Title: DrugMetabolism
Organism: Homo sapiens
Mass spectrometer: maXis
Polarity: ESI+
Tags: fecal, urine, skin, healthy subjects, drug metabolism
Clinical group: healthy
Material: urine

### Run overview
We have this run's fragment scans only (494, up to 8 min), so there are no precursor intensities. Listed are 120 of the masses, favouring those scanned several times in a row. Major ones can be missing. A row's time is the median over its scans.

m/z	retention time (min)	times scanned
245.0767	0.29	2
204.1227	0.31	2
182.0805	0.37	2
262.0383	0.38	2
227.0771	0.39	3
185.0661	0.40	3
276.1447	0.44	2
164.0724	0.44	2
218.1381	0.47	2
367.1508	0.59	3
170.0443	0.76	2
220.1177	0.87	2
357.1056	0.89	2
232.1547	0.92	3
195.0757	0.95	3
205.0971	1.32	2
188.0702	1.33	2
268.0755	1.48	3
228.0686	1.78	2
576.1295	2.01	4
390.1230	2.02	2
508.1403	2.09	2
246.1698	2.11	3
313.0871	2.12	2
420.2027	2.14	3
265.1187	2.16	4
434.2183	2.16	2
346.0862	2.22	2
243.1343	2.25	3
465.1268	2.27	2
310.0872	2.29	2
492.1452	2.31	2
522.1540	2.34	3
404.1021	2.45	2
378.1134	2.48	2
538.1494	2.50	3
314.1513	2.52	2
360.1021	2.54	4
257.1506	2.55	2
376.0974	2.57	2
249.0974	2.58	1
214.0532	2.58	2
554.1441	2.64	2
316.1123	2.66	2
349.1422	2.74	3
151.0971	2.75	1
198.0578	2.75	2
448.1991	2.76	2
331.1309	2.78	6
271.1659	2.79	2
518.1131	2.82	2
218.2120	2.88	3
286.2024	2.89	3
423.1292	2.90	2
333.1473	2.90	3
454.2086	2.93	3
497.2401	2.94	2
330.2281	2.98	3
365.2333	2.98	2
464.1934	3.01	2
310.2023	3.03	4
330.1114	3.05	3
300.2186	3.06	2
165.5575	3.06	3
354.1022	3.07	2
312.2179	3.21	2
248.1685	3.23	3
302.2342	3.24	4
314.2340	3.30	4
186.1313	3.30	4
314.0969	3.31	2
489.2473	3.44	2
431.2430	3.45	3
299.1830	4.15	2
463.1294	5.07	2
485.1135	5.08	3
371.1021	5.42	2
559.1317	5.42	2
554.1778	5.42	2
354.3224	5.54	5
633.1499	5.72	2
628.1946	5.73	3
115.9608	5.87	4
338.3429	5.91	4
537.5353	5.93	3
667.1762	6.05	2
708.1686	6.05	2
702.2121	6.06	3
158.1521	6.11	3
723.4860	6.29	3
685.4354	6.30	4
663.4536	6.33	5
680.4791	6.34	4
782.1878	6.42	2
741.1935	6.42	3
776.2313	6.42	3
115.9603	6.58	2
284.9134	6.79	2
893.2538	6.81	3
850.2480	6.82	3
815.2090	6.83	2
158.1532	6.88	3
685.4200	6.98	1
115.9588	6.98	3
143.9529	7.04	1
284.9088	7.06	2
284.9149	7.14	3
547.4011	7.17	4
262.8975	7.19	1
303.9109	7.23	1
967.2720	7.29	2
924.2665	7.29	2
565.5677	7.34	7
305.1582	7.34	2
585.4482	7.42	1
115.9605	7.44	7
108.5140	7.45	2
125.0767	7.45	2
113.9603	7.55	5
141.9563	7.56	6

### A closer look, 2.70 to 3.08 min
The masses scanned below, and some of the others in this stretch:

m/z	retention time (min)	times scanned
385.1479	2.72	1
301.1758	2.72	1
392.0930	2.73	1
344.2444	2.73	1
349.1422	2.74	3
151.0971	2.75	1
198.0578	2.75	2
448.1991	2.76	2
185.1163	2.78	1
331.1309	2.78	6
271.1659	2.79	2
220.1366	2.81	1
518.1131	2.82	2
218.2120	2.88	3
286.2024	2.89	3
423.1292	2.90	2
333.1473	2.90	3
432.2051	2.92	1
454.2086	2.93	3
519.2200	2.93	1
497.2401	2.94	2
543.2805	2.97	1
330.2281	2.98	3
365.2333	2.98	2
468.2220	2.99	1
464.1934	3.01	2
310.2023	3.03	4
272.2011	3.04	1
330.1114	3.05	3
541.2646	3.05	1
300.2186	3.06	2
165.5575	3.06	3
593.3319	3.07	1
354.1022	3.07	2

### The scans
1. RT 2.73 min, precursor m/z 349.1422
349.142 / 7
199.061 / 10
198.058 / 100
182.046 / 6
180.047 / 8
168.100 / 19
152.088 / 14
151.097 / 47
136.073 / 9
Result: Best ion formula, uncertain: C20H22NaO4+. This ion alone may not settle the call. Much of the strong signal is not assigned to this ion.

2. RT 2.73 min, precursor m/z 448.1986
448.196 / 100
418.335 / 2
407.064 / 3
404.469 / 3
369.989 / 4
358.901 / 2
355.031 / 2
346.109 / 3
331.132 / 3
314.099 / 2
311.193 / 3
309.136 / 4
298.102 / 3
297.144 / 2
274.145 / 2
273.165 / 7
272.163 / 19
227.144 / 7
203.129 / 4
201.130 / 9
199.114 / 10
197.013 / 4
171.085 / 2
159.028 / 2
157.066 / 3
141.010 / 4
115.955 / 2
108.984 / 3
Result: The ion is C23H30NO8+. This scan alone may not settle the call.

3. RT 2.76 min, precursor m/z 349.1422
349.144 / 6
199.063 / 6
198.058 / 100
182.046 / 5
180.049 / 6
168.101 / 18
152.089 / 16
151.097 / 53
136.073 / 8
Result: Best ion formula, uncertain: C20H22NaO4+. This ion alone may not settle the call. Much of the strong signal is not assigned to this ion.

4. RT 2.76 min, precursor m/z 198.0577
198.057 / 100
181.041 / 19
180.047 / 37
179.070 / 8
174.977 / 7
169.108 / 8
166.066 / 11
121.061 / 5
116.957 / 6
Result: The ion is C9H12NO2S+. This scan alone may not settle the call.

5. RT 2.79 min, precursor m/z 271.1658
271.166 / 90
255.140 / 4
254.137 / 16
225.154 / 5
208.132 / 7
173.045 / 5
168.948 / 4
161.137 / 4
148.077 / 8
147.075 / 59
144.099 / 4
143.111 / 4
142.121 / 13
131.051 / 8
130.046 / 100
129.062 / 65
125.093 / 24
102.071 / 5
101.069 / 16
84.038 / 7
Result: The ion is C13H23N2O4+. This scan alone may not settle the call.

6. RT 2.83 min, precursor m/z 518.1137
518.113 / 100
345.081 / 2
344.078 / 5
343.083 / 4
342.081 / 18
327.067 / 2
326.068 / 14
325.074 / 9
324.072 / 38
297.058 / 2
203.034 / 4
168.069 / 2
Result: [M+H]+ of C24H21ClFN3O7; a weak lead is 1-hydroxymidazolam beta-glucuronide, O=C(O)C1OC(OCc2ncc3n2-c2ccc(Cl)cc2C(c2ccccc2F)=NC3)C(O)C(O)C1O or something close to it. Class: Benzodiazepines.
Peak formulas, by exact mass: 168.069: C5H12ClFN3+; 297.058: C17H11ClFN2+; 518.113: C24H22ClFN3O7+ precursor

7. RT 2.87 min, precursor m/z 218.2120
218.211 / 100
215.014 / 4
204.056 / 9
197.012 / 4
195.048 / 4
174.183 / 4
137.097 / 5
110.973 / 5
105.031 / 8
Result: Best ion formula, uncertain: C12H28NO2+. This scan alone may not settle the call.

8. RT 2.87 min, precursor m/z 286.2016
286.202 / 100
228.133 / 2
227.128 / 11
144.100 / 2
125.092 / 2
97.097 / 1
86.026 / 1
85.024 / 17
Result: The ion is C15H28NO4+. This scan alone may not settle the call.

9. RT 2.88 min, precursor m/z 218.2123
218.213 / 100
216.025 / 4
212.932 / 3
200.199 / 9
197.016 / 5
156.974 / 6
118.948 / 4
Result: Best ion formula, uncertain: C12H28NO2+. This scan alone may not settle the call.

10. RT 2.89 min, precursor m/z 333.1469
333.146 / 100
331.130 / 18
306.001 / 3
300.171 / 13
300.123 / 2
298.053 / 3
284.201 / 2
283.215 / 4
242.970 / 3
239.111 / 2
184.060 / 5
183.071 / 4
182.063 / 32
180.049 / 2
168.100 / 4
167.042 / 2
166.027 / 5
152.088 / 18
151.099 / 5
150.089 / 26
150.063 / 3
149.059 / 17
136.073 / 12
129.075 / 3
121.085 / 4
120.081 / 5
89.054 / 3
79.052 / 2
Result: Low-mass fragments fit 121.085 C5H13O3+. Tentative formulas, best first: C14H25N2O5S+, score 0.13.

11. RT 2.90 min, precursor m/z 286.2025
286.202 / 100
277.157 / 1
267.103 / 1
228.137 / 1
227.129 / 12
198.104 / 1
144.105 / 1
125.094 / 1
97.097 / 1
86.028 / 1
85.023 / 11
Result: The ion is C15H28NO4+. Class: Fatty Acyls. This scan alone may not settle the call.
Peak formulas, by exact mass: 125.094: C8H13O+; 227.129: C12H19O4+ (C3H9N lost); 286.202: C15H28NO4+ precursor

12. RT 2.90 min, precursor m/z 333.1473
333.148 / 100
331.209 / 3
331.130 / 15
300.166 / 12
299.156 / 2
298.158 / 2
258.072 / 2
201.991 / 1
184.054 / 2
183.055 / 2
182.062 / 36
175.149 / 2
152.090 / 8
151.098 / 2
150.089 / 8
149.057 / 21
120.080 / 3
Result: Tentative formulas, best first: C14H25N2O5S+, score 0.11.

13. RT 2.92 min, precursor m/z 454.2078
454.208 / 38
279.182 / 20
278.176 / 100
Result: Likely formula C22H31NO9 ([M+H]+, ion C22H32NO9+). This scan alone may not settle the call.
Peak formulas, by exact mass: 278.176: C16H24NO3+; 454.208: C22H32NO9+ precursor
Structure candidates for C22H31NO9 [M+H]+, most likely first: 0.07 O=C(O)C1OC(Oc2cc(CCCCC(=O)N3CCCCC3)ccc2O)C(O)C(O)C1O (in silico); 0.07 O=C(O)C1OC(Oc2ccc(CCCCC(=O)N3CCCCC3)cc2O)C(O)C(O)C1O (in silico); 0.86 something else

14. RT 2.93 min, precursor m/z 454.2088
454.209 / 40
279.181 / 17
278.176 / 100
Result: Likely formula C22H31NO9 ([M+H]+, ion C22H32NO9+). This scan alone may not settle the call.
Peak formulas, by exact mass: 278.176: C16H24NO3+; 454.209: C22H32NO9+ precursor
Structure candidates for C22H31NO9 [M+H]+, most likely first: 0.07 O=C(O)C1OC(Oc2cc(CCCCC(=O)N3CCCCC3)ccc2O)C(O)C(O)C1O (in silico); 0.07 O=C(O)C1OC(Oc2ccc(CCCCC(=O)N3CCCCC3)cc2O)C(O)C(O)C1O (in silico); 0.86 something else

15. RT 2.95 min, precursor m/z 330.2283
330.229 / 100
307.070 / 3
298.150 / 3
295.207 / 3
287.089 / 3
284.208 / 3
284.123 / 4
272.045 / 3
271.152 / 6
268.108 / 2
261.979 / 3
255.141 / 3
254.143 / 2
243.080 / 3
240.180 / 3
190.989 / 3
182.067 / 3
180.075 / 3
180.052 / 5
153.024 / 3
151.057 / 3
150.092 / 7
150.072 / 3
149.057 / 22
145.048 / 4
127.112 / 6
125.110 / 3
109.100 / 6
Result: The ion is C17H32NO5+. This scan alone may not settle the call.

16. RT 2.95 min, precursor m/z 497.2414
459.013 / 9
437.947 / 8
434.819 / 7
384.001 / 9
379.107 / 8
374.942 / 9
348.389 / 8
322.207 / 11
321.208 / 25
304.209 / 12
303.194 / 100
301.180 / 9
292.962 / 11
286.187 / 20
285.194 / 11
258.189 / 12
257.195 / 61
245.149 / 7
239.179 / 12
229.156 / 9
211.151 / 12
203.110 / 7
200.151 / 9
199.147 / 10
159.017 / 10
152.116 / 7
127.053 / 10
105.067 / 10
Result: Best ion formula, uncertain: C25H37O10+. This scan alone may not settle the call.

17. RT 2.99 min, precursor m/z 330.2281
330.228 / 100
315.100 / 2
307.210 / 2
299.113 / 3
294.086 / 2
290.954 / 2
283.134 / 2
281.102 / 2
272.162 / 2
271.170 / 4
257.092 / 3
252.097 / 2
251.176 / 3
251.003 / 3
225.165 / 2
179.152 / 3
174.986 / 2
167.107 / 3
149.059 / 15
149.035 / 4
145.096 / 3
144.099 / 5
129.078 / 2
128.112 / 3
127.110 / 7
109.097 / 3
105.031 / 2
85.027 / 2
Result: The ion is C17H32NO5+. This scan alone may not settle the call.

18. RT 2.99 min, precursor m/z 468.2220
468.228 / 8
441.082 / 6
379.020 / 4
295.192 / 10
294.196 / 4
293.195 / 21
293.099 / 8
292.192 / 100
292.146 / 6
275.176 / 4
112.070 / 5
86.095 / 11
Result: Precursor loses C6H8O6 to 292.192. Low-mass fragments fit 86.095 C5H12N+. Tentative formulas, best first: C23H34NO9+, score 0.16.

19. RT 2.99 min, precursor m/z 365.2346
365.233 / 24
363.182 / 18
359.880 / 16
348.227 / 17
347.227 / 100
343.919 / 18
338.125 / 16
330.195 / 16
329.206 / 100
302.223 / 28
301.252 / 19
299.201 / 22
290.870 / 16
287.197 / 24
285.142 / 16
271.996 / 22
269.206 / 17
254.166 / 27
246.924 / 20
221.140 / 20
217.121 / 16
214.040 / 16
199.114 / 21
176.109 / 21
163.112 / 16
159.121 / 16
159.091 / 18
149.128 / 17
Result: The ion is C21H33O5+. This scan alone may not settle the call.

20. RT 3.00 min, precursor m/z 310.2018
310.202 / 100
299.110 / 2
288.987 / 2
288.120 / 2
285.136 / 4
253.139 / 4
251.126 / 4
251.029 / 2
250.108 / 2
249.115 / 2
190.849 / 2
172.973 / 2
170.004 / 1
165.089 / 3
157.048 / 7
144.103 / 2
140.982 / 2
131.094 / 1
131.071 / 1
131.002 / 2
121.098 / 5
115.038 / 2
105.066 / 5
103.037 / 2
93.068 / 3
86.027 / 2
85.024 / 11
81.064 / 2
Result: Best ion formula, uncertain: C17H28NO4+.

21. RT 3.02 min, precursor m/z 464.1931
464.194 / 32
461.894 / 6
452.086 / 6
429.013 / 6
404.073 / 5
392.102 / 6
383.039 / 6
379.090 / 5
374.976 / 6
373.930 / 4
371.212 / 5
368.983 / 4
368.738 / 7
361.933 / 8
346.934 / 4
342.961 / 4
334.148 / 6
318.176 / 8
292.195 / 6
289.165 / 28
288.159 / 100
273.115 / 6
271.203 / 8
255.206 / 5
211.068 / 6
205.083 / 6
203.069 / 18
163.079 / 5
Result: Likely formula C23H29NO9 ([M+H]+, ion C23H30NO9+). Class: Organooxygen compounds. This scan alone may not settle the call.
Peak formulas, by exact mass: 203.069: C12H11O3+; 205.083: C12H13O3+; 271.203: C19H27O+; 273.115: C9H21O9+; 288.159: C17H22NO3+; 334.148: C14H24NO8+; 464.194: C23H30NO9+ precursor
Structure candidates for C23H29NO9 [M+H]+, most likely first: 0.18 COc1cc(C=CC=CC(=O)N2CCCCC2)ccc1OC1OC(C(=O)O)C(O)C(O)C1O (in silico); 0.82 something else

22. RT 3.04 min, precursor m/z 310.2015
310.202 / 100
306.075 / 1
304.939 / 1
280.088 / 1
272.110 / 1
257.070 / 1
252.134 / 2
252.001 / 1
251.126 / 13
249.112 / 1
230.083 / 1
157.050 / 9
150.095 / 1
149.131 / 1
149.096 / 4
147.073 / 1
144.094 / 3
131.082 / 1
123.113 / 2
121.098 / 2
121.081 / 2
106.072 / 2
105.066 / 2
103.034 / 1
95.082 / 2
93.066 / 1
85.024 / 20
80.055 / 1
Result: The ion is C17H28NO4+. Class: Fatty Acyls.
Peak formulas, by exact mass: 149.096: C10H13O+; 149.131: C11H17+; 157.050: C7H9O4+; 251.126: C14H19O4+ (C3H9N lost); 310.202: C17H28NO4+ precursor

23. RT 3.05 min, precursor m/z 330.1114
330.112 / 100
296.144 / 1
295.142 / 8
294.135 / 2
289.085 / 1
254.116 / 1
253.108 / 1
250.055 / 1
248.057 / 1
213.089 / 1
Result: Best ion formula, uncertain: C16H17ClN5O+.
Peak formulas, by exact mass: 248.057: C12H11ClN3O+ (C4H6N2 lost); 253.108: C14H13N4O+ (C2H4ClN lost); 289.085: C14H14ClN4O+ (C2H3N lost); 294.135: C16H16N5O+ (HCl lost); 330.112: C16H17ClN5O+ precursor

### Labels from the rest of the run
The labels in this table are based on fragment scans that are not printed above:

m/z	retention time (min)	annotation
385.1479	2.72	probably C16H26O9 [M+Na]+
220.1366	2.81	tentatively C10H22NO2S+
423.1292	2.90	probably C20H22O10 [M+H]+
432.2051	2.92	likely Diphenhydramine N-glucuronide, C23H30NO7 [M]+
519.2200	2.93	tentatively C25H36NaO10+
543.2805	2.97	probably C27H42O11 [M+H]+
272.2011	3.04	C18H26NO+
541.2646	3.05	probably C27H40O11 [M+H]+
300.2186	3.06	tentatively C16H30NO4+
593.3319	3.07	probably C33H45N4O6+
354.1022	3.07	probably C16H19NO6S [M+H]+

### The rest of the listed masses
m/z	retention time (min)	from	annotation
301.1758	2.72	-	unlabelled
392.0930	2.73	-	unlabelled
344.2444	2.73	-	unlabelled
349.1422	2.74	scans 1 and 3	tentatively C20H22NaO4+ (the spectrum may be mixed)
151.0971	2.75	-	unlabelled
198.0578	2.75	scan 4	probably C9H12NO2S+
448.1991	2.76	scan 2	probably C23H30NO8+
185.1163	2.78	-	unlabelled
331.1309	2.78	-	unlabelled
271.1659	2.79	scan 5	probably C13H23N2O4+
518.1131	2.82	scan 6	tentatively 1-hydroxymidazolam beta-glucuronide or an isomer, C24H21ClFN3O7 [M+H]+
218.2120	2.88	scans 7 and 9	tentatively C12H28NO2+
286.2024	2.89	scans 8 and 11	probably C15H28NO4+
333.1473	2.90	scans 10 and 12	unlabelled
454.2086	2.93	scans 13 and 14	probably C22H31NO9 [M+H]+
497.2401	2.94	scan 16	tentatively C25H37O10+
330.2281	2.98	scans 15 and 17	probably C17H32NO5+
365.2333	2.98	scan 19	probably C21H33O5+
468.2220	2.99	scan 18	unlabelled
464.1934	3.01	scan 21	probably C23H29NO9 [M+H]+
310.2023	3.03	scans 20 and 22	tentatively C17H28NO4+
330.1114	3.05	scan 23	tentatively C16H17ClN5O+
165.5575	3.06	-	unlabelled